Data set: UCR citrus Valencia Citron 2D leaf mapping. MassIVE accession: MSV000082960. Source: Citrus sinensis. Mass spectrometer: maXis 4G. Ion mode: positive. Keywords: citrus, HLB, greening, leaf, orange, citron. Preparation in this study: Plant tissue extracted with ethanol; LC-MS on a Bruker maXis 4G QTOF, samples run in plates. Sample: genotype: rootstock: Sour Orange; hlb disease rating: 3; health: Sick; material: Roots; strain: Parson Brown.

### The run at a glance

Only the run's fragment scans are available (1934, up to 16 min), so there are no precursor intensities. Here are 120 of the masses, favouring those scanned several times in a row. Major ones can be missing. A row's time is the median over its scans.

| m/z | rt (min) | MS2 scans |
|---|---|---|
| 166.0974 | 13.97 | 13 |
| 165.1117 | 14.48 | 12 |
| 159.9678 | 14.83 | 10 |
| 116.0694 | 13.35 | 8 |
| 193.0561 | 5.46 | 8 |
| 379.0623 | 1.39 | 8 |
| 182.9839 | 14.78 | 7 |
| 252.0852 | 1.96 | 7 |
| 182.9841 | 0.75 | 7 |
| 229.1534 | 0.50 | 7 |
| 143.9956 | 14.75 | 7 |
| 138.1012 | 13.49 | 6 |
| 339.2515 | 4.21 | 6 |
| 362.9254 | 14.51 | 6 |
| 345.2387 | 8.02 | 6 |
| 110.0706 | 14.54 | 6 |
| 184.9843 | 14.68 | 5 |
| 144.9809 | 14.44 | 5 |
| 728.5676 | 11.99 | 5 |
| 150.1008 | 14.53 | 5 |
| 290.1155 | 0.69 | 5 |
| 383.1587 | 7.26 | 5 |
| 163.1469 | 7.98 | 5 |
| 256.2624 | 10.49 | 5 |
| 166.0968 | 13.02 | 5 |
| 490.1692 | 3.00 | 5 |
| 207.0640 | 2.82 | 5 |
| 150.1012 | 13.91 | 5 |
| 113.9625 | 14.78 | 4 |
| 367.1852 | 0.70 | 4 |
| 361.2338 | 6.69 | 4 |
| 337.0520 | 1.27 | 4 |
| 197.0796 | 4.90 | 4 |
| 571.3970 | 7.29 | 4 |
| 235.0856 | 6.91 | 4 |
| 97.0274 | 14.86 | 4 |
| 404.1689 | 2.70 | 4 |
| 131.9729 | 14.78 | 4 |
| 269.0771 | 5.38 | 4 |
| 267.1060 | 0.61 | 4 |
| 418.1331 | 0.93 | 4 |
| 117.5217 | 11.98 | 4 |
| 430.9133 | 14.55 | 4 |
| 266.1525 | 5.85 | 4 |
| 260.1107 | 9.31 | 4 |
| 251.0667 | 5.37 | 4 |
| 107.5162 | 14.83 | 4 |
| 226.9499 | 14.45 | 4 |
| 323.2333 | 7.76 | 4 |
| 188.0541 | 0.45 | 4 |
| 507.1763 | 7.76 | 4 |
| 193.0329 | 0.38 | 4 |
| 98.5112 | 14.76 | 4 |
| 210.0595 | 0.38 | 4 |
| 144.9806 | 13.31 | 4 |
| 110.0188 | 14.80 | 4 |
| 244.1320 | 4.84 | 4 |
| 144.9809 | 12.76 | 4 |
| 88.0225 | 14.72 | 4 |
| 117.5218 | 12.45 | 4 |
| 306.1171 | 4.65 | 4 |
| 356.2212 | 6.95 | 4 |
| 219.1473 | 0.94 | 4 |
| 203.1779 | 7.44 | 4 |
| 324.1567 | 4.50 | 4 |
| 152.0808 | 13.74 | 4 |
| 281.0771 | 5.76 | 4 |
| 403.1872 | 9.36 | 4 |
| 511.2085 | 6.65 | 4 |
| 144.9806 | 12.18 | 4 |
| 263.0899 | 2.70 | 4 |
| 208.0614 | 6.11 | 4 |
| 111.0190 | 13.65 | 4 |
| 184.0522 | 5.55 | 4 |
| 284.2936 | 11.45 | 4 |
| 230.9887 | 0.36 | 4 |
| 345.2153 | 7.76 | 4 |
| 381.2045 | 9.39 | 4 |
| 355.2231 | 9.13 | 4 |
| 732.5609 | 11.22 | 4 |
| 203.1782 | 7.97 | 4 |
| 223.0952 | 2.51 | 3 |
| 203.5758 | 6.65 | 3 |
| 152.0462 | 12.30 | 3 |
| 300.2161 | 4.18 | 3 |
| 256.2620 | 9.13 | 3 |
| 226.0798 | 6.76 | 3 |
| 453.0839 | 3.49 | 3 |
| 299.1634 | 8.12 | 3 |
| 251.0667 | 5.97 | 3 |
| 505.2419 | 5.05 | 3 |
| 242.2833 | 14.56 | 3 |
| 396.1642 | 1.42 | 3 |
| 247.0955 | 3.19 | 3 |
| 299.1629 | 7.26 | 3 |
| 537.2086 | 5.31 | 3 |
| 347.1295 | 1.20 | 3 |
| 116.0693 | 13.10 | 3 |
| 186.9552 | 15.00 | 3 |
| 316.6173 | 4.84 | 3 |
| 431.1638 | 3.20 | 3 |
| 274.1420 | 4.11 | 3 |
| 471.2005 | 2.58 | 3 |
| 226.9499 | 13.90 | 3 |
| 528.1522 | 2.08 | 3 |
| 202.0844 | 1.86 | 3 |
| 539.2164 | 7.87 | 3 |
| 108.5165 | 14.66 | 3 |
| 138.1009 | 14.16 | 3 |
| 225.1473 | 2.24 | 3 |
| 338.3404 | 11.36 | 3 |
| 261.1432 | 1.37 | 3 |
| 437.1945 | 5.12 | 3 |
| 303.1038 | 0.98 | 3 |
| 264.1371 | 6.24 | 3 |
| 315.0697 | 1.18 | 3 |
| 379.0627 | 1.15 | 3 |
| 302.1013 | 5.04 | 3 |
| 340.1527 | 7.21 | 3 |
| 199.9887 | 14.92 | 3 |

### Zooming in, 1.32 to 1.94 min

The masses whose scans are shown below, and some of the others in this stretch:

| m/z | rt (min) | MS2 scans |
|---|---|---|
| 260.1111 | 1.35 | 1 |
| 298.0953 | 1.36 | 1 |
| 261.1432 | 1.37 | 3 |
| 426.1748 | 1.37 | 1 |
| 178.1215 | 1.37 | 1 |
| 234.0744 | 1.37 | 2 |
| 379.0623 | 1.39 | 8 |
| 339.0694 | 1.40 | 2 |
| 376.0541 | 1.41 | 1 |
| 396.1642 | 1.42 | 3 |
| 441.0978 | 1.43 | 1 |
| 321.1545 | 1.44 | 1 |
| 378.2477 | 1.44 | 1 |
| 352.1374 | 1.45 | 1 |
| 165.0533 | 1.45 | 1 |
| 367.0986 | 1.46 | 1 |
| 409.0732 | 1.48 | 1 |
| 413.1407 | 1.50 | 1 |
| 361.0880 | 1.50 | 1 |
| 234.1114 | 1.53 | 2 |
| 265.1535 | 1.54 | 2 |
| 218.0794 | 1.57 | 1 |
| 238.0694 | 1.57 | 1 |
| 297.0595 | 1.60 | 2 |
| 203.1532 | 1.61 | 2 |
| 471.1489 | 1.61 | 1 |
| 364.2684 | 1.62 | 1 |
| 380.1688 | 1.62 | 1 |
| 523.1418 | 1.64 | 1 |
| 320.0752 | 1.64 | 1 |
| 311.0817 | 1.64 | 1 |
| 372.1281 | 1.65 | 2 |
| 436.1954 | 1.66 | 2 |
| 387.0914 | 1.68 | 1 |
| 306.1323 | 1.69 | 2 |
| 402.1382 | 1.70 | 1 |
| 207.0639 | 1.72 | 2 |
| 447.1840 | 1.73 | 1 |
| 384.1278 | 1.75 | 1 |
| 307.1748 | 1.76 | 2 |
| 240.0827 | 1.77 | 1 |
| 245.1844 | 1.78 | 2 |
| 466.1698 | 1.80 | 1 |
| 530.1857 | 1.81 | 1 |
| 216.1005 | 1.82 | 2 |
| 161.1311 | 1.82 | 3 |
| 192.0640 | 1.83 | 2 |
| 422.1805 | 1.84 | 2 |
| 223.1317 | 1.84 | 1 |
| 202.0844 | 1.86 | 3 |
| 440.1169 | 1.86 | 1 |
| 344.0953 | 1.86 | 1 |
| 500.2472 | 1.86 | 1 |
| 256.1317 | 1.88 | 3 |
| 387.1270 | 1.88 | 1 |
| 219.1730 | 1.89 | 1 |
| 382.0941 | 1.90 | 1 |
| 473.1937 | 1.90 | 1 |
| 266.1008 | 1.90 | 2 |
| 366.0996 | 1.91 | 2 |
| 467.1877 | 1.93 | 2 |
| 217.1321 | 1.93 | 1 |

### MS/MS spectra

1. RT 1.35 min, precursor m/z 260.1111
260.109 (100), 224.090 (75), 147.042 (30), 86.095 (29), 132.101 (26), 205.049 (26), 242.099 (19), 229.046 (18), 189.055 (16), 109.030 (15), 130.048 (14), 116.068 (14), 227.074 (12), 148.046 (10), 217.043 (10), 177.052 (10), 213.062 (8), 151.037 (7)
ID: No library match. Formula: undetermined. Mass differences fit H2O to 242.099, 2 H2O to 224.090. Low-mass fragments fit 86.095 C5H12N+.

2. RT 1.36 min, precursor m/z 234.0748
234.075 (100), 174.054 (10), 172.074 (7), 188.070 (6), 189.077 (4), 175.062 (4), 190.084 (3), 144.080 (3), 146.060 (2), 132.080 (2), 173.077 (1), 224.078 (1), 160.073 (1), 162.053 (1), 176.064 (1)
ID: Likely formula C12H11NO4 ([M+H]+, ion C12H12NO4+). Estimated probability 0.96.
Peaks:
132.080 = C9H10N+
144.080 = C10H10N+ loss of C2H2O4
160.073 = C10H10NO+ loss of C2H2O3
162.053 = C9H8NO2+ loss of C3H4O2
172.074 = C11H10NO+ loss of CH2O3
174.054 = C10H8NO2+ loss of C2H4O2
175.062 = C10H9NO2+•
188.070 = C11H10NO2+ loss of CH2O2
189.077 = C11H11NO2+•
190.084 = C11H12NO2+ loss of CO2
234.075 = C12H12NO4+ precursor

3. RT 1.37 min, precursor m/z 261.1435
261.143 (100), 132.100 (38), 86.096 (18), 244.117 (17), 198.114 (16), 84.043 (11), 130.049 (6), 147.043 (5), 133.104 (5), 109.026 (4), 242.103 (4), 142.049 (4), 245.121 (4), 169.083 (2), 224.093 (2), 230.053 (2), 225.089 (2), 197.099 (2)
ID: Level 3: C11H20N2O5 | [M+H]+ | gamma-Glutamylleucine or isomer | C(=O)(O)C(CC(C)C)NC(=O)CCC(N)C(=O)O. Belongs to Carboxylic acids and derivatives.
Peaks:
84.043 = C4H6NO+
86.096 = C5H12N+
130.049 = C5H8NO3+
132.100 = C6H14NO2+
142.049 = C6H8NO3+
244.117 = C11H18NO5+ loss of NH3
261.143 = C11H21N2O5+ precursor

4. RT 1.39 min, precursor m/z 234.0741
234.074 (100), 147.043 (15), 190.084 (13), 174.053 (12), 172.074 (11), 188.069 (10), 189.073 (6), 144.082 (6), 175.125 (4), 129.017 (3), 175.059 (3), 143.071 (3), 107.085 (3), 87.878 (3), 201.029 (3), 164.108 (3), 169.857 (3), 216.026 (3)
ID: Ion formula probably C12H12NO4+. Estimated probability 0.62.
Peaks:
129.017 = C5H5O4+
143.071 = C10H9N+•
147.043 = C9H7O2+ loss of C3H5NO2
172.074 = C11H10NO+ loss of CH2O3
174.053 = C10H8NO2+ loss of C2H4O2
188.069 = C11H10NO2+ loss of CH2O2
190.084 = C11H12NO2+ loss of CO2
234.074 = C12H12NO4+ precursor

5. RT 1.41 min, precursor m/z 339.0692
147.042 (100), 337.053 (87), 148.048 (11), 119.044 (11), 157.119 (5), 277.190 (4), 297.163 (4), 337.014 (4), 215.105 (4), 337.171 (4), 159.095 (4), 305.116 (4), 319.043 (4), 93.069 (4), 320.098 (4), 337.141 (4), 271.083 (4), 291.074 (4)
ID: Ion formula probably C15H15O9+. This ion alone may not settle the call.

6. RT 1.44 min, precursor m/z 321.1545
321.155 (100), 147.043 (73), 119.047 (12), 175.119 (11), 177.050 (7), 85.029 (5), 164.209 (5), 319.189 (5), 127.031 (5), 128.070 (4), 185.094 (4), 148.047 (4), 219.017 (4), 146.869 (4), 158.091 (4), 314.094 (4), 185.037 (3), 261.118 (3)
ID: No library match. Formula candidates: C15H21N4O4+ 0.14. Low-mass fragments fit 85.029 C4H5O2+.

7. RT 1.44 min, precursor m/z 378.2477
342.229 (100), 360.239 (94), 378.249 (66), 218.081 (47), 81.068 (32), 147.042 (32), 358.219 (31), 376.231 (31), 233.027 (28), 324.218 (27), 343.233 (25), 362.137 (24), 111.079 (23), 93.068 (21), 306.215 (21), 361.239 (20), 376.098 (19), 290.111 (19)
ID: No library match. Formula: undetermined. Mass differences fit H2O to 360.239, 3 H2O to 324.218.

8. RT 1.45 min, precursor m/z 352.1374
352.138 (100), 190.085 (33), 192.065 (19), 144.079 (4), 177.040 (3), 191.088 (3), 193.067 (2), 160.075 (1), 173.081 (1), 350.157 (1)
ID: Likely formula C17H21NO7 ([M+H]+, ion C17H22NO7+). Estimated probability 0.96.
Peaks:
144.079 = C10H10N+
160.075 = C10H10NO+
177.040 = C9H7NO3+•
190.085 = C11H12NO2+
192.065 = C10H10NO3+
352.138 = C17H22NO7+ precursor
Ranked candidates for C17H21NO7 [M+H]+:
Cn1c(=O)cc(COC2OC(CO)C(O)C(O)C2O)c2ccccc21 (in silico): 0.09
Cn1c(COC2OC(CO)C(O)C(O)C2O)cc(=O)c2ccccc21 (in silico): 0.08
other: 0.83

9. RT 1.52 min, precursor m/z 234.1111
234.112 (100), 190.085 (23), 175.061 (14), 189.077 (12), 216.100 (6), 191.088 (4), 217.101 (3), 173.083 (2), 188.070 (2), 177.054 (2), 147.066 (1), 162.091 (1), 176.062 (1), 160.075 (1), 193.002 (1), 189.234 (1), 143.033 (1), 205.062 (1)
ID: Ion formula C13H16NO3+; adduct and structure open. Estimated probability 1.00. Likely class: Quinolines and derivatives.
Peaks:
160.075 = C10H10NO+ loss of C3H6O2
162.091 = C10H12NO+ loss of C3H4O2
175.061 = C10H9NO2+•
177.054 = C10H9O3+ loss of C3H7N
188.070 = C11H10NO2+ loss of C2H6O
189.077 = C11H11NO2+•
190.085 = C11H12NO2+ loss of C2H4O
216.100 = C13H14NO2+ loss of H2O
234.112 = C13H16NO3+ precursor

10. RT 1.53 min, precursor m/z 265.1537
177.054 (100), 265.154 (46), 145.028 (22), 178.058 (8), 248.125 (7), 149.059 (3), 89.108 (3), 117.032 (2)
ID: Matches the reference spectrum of Feruloylputrescine. Formula C14H20N2O3, ion [M+H]+, structure COc1cc(C=CC(=O)NCCCCN)ccc1O.
Peaks:
117.032 = C8H5O+
145.028 = C9H5O2+
149.059 = C9H9O2+ (*C=Cc1ccc(O)c(OC)c1)
177.054 = C10H9O3+ feruloyl acylium
248.125 = C14H18NO3+ loss of NH3
265.154 = C14H21N2O3+ precursor

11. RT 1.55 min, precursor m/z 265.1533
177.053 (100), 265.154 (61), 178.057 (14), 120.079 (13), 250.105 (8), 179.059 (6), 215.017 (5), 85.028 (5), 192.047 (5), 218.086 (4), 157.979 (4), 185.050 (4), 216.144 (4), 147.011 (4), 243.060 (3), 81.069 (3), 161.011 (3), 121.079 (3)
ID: Likely formula C14H20N2O3 ([M+H]+, ion C14H21N2O3+). Estimated probability 0.91.
Peaks:
85.028 = C4H5O2+
120.079 = C8H10N+
177.053 = C10H9O3+ loss of C4H12N2
265.154 = C14H21N2O3+ precursor
Ranked candidates for C14H20N2O3 [M+H]+:
Feruloylputrescine, COc1cc(C=CC(=O)NCCCCN)ccc1O: 0.21
COc1ccc(C=CC(=O)NCCCCN)cc1O: 0.07
other: 0.72

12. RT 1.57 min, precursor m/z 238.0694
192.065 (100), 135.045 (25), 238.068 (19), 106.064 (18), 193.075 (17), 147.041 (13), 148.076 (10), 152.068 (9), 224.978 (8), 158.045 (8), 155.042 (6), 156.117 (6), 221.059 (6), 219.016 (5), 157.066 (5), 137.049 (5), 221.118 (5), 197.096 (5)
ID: Likely formula C11H11NO5 ([M+H]+, ion C11H12NO5+). Estimated probability 0.81.
Peaks:
106.064 = C7H8N+
148.076 = C9H10NO+ loss of C2H2O4
158.045 = C6H8NO4+ loss of C5H4O
192.065 = C10H10NO3+ loss of CH2O2
238.068 = C11H12NO5+ precursor

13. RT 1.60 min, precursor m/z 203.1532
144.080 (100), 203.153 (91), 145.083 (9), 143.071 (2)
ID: Ion formula C13H19N2+; adduct and structure open. Estimated probability 1.00.
Peaks:
144.080 = C10H10N+ loss of C3H9N
203.153 = C13H19N2+ precursor

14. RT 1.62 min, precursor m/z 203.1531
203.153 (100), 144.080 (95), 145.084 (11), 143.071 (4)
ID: Ion formula C13H19N2+; adduct and structure open. Estimated probability 1.00. Likely class: Indoles and derivatives.
Peaks:
144.080 = C10H10N+ loss of C3H9N
203.153 = C13H19N2+ precursor

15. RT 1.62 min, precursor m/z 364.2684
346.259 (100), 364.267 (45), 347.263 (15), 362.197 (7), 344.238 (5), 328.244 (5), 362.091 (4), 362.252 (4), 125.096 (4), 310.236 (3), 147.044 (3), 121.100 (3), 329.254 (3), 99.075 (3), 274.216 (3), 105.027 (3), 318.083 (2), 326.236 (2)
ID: Likely formula C18H37NO6 ([M+H]+, ion C18H38NO6+). Estimated probability 0.94.
Peaks:
328.244 = C18H34NO4+ loss of 2 H2O
346.259 = C18H36NO5+ loss of H2O
364.267 = C18H38NO6+ precursor
Ranked candidates for C18H37NO6 [M+H]+:
OCCCC(O)CCCCCCCCC(O)C1NC(CO)C(O)C1O: 0.11
OCCCC(O)C(O)CCCCCCCCC1NC(CO)C(O)C1O: 0.04
OCCCCC(O)CCCCCCCC(O)C1NC(CO)C(O)C1O (in silico): 0.04
other: 0.81

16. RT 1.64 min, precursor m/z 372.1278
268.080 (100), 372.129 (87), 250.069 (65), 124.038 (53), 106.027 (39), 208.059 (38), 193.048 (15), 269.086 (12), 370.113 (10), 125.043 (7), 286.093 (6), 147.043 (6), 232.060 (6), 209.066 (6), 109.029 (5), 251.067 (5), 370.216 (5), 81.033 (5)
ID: Likely formula C16H21NO9 ([M+H]+, ion C16H22NO9+). Estimated probability 0.96.
Peaks:
81.033 = C5H5O+
106.027 = C6H4NO+
109.029 = C6H5O2+
124.038 = C6H6NO2+
147.043 = C9H7O2+
193.048 = C10H9O4+
208.059 = C10H10NO4+
250.069 = C12H12NO5+
268.080 = C12H14NO6+
372.129 = C16H22NO9+ precursor
Ranked candidates for C16H21NO9 [M+H]+:
CC(C)(OC1OC(COC(=O)c2cccnc2)C(O)C(O)C1O)C(=O)O (in silico): 0.13
other: 0.87

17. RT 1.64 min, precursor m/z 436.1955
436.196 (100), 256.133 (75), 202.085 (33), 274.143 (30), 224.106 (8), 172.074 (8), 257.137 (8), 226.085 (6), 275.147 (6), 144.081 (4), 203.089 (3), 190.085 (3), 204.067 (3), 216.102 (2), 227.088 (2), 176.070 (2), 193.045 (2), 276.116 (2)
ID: Likely formula C22H29NO8 ([M+H]+, ion C22H30NO8+). Estimated probability 0.96.
Peaks:
144.081 = C10H10N+
172.074 = C11H10NO+
190.085 = C11H12NO2+
202.085 = C12H12NO2+
224.106 = C15H14NO+
226.085 = C14H12NO2+
256.133 = C16H18NO2+
274.143 = C16H20NO3+
436.196 = C22H30NO8+ precursor

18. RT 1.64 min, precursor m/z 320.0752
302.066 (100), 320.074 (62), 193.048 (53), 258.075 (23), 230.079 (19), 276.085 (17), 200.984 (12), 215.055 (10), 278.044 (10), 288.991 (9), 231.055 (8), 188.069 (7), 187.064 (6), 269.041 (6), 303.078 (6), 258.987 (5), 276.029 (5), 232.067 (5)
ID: Ion formula probably C15H14NO7+. Estimated probability 0.58.
Peaks:
188.069 = C11H10NO2+
193.048 = C10H9O4+
215.055 = C9H11O6+
230.079 = C13H12NO3+ loss of C2H2O4
258.075 = C14H12NO4+ loss of CH2O3
276.085 = C14H14NO5+ loss of CO2
302.066 = C15H12NO6+ loss of H2O
320.074 = C15H14NO7+ precursor

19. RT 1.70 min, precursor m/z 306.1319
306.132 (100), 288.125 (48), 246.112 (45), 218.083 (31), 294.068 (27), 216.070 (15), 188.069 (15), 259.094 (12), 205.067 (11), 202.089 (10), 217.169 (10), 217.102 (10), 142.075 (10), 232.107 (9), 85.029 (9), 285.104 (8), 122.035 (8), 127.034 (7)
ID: Likely formula C16H19NO5 ([M+H]+, ion C16H20NO5+).

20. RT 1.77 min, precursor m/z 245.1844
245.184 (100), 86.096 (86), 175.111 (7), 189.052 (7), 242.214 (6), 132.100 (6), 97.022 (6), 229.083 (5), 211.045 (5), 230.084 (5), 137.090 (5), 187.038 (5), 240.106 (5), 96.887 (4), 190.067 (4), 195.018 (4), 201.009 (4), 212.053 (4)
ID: Likely formula C12H24N2O3 ([M+H]+, ion C12H25N2O3+). Estimated probability 0.87.
Peaks:
86.096 = C5H12N+
132.100 = C6H14NO2+
137.090 = C4H13N2O3+
245.184 = C12H25N2O3+ precursor
Ranked candidates for C12H24N2O3 [M+H]+:
Leucylleucine, CC(C)CC(N)C(=O)NC(CC(C)C)C(=O)O: 0.10
H-Leu-Ile-OH, CCC(C)C(NC(=O)C(N)CC(C)C)C(=O)O: 0.06
other: 0.84

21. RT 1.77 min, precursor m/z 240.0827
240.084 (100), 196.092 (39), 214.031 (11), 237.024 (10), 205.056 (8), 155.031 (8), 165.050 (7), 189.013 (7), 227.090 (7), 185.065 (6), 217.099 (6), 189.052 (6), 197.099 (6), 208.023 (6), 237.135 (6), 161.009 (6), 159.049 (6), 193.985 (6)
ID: Ion formula probably C9H15NNaO5+. This ion alone may not settle the call.

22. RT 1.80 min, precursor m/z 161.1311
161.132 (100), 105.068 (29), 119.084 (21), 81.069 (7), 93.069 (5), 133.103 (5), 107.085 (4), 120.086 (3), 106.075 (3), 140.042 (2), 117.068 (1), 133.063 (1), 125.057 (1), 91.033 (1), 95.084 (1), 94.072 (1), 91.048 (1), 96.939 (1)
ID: Ion formula C12H17+; adduct and structure open. Estimated probability 1.00.
Peaks:
81.069 = C6H9+ loss of C6H8
93.069 = C7H9+ loss of C5H8
105.068 = C8H9+ loss of C4H8
107.085 = C8H11+ loss of C4H6
119.084 = C9H11+ loss of C3H6
161.132 = C12H17+ precursor

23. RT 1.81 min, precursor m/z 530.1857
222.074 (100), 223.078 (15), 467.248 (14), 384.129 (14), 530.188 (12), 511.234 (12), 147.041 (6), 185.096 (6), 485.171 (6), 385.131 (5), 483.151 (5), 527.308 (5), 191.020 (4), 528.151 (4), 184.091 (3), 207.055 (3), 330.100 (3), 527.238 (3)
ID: Likely formula C23H31NO13 ([M+H]+, ion C23H32NO13+). This scan alone may not settle the call. Estimated probability 0.70.
Peaks:
185.096 = C13H13O+
222.074 = C11H12NO4+
384.129 = C17H22NO9+
530.188 = C23H32NO13+ precursor

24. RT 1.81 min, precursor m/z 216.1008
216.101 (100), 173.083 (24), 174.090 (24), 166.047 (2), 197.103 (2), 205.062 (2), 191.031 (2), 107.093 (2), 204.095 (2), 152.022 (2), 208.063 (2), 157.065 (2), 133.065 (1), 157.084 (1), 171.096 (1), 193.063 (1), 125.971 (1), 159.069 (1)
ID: Ion formula C13H14NO2+; adduct and structure open. This scan alone may not settle the call. Estimated probability 0.92.
Peaks:
133.065 = C9H9O+ loss of C4H5NO
157.065 = C11H9O+ loss of C2H5NO
173.083 = C11H11NO+•
174.090 = C11H12NO+ loss of C2H2O
216.101 = C13H14NO2+ precursor

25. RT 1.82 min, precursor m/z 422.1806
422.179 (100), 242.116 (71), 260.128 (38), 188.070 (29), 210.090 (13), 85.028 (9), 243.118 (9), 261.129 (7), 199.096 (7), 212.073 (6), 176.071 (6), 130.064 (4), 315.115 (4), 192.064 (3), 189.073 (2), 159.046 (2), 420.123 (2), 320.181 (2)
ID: Likely formula C21H27NO8 ([M+H]+, ion C21H28NO8+). Estimated probability 0.91. Likely class: Quinolines and derivatives.
Peaks:
85.028 = C4H5O2+
130.064 = C9H8N+
188.070 = C11H10NO2+
199.096 = C10H15O4+
210.090 = C14H12NO+
242.116 = C15H16NO2+
260.128 = C15H18NO3+
422.179 = C21H28NO8+ precursor
Ranked candidates for C21H27NO8 [M+H]+:
COc1c2c(nc3ccccc13)OC(C)(C)C(OC1OC(CO)C(O)C(O)C1O)C2 (in silico): 0.12
other: 0.88

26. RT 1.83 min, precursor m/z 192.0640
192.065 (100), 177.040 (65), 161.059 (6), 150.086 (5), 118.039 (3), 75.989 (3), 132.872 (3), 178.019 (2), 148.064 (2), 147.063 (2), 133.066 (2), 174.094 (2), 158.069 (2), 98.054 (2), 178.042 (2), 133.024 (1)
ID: Likely formula C10H9NO3 ([M+H]+, ion C10H10NO3+). Estimated probability 0.90.
Peaks:
177.040 = C9H7NO3+•
192.065 = C10H10NO3+ precursor
Ranked candidates for C10H9NO3 [M+H]+:
7-hydroxy-6-methoxy-1H-quinolin-2-one, COc1cc2ccc(O)nc2cc1O: 0.08
4-hydroxy-8-methoxy-1H-quinolin-2-one, COc1cccc2c(O)cc(=O)[nH]c12: 0.05
other: 0.87

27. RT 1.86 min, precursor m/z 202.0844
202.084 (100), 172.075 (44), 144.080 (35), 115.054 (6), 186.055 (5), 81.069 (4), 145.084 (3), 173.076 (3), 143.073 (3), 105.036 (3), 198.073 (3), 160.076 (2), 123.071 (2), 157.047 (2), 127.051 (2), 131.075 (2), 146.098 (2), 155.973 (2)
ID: Ion formula C12H12NO2+; adduct and structure open. Estimated probability 0.99.
Peaks:
81.069 = C6H9+
115.054 = C9H7+ loss of C3H5NO2
144.080 = C10H10N+ loss of C2H2O2
172.075 = C11H10NO+ loss of CH2O
186.055 = C11H8NO2+ loss of CH4
202.084 = C12H12NO2+ precursor

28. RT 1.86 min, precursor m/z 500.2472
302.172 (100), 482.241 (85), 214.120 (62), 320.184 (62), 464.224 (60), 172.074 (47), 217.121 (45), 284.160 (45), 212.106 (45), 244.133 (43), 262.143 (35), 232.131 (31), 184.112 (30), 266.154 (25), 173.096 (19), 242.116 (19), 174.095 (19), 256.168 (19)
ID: Likely formula C24H37NO10 ([M+H]+, ion C24H38NO10+). Estimated probability 0.95.
Peaks:
172.074 = C11H10NO+
173.096 = C12H13O+
184.112 = C13H14N+
212.106 = C14H14NO+
214.120 = C14H16NO+
217.121 = C14H17O2+
232.131 = C14H18NO2+
242.116 = C15H16NO2+
244.133 = C15H18NO2+
256.168 = C17H22NO+
262.143 = C15H20NO3+
266.154 = C18H20NO+
284.160 = C15H24O5+•
302.172 = C18H24NO3+
320.184 = C18H26NO4+
464.224 = C24H34NO8+ loss of 2 H2O

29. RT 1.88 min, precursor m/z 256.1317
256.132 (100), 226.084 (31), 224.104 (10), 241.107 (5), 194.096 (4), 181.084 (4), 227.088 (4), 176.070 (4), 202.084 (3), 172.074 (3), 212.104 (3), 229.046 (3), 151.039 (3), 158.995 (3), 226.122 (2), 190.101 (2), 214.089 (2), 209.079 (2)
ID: Ion formula C16H18NO2+; adduct and structure open. Estimated probability 1.00.
Peaks:
172.074 = C11H10NO+ loss of C5H8O
176.070 = C10H10NO2+ loss of C6H8
194.096 = C14H12N+ loss of C2H6O2
202.084 = C12H12NO2+ loss of C4H6
212.104 = C14H14NO+ loss of C2H4O
224.104 = C15H14NO+ loss of CH4O
226.084 = C14H12NO2+ loss of C2H6
226.122 = C15H16NO+ loss of CH2O
241.107 = C15H15NO2+•
256.132 = C16H18NO2+ precursor
Ranked candidates for C16H17NO2 [M+H]+:
N-Methylschinifoline, C=C(C)C=Cc1c(OC)c2ccccc2n(C)c1=O: 0.16
other: 0.84

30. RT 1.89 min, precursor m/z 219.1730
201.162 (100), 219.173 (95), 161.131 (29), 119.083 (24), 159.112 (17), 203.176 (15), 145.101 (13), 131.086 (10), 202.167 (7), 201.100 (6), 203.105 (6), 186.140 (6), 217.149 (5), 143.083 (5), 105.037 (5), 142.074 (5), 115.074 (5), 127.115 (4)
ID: Ion formula C15H23O+; adduct and structure open. This scan alone may not settle the call. Estimated probability 0.98.
Peaks:
131.086 = C10H11+ loss of C5H12O
145.101 = C11H13+ loss of C4H10O
161.131 = C12H17+ loss of C3H6O
201.162 = C15H21+ loss of H2O
219.173 = C15H23O+ precursor

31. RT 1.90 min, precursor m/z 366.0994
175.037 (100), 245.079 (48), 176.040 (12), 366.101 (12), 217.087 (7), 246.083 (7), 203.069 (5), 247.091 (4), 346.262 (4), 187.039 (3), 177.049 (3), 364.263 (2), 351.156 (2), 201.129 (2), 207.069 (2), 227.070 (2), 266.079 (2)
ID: Ion formula probably C17H20NO6S+. Estimated probability 0.83.
Peaks:
175.037 = C10H7O3+
203.069 = C12H11O3+
245.079 = C14H13O4+
366.101 = C17H20NO6S+ precursor

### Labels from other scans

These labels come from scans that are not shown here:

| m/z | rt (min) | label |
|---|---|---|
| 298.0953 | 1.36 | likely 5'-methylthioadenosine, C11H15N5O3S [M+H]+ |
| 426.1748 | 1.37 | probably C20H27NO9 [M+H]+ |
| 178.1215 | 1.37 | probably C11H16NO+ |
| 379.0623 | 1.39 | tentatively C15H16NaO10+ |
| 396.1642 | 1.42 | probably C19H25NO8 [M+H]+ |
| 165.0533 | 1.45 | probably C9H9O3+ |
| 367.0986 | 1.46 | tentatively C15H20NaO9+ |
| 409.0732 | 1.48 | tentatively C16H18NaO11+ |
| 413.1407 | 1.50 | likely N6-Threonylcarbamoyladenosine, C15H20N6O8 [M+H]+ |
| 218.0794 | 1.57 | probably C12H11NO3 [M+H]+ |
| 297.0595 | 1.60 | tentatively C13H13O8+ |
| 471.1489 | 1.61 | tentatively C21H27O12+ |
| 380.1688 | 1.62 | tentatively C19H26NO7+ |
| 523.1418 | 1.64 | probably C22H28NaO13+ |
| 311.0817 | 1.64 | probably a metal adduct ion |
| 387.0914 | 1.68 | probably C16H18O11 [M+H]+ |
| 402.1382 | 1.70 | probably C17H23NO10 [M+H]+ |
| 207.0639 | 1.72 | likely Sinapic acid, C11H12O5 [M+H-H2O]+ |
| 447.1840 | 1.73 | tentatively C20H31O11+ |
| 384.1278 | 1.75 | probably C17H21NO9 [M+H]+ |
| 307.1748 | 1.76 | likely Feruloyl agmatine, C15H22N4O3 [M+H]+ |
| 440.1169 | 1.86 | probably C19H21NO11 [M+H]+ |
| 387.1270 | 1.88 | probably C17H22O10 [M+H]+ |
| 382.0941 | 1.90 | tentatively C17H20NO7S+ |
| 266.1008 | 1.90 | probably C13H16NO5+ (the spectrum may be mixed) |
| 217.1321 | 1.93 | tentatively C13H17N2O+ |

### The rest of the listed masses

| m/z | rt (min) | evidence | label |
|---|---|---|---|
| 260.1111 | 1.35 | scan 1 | no label |
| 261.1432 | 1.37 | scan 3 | tentatively gamma-Glutamylleucine or an isomer, C11H20N2O5 [M+H]+ |
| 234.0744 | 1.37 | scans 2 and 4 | probably C12H11NO4 [M+H]+ |
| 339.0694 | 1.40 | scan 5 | tentatively C15H15O9+ |
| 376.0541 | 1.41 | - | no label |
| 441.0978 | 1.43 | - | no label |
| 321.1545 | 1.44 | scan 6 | no label |
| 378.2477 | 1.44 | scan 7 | no label |
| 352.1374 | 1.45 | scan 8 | probably C17H21NO7 [M+H]+ |
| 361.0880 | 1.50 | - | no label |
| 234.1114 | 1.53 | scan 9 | C13H16NO3+ |
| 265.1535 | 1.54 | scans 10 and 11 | putatively Feruloylputrescine, C14H20N2O3 [M+H]+ |
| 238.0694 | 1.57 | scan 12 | probably C11H11NO5 [M+H]+ |
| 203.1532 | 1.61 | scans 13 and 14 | C13H19N2+ |
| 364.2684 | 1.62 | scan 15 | probably C18H37NO6 [M+H]+ |
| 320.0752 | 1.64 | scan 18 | tentatively C15H14NO7+ |
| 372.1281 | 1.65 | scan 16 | probably C16H21NO9 [M+H]+ |
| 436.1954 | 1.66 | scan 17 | probably C22H29NO8 [M+H]+ |
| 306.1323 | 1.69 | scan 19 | probably C16H19NO5 [M+H]+ |
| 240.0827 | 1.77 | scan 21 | tentatively C9H15NNaO5+ |
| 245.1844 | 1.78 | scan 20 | probably C12H24N2O3 [M+H]+ |
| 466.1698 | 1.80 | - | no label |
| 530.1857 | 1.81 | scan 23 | probably C23H31NO13 [M+H]+ |
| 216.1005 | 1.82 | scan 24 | probably C13H14NO2+ |
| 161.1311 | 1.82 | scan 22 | C12H17+ |
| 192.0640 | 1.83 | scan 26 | probably C10H9NO3 [M+H]+ |
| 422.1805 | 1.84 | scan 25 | probably C21H27NO8 [M+H]+ |
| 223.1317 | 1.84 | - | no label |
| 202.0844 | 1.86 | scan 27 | C12H12NO2+ |
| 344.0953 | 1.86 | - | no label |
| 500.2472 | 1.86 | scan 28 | probably C24H37NO10 [M+H]+ |
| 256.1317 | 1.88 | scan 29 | C16H18NO2+ |
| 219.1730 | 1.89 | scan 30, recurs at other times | probably C15H23O+ (perhaps background, or a peak's tail) |
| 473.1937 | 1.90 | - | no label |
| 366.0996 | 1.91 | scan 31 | tentatively C17H20NO6S+ |
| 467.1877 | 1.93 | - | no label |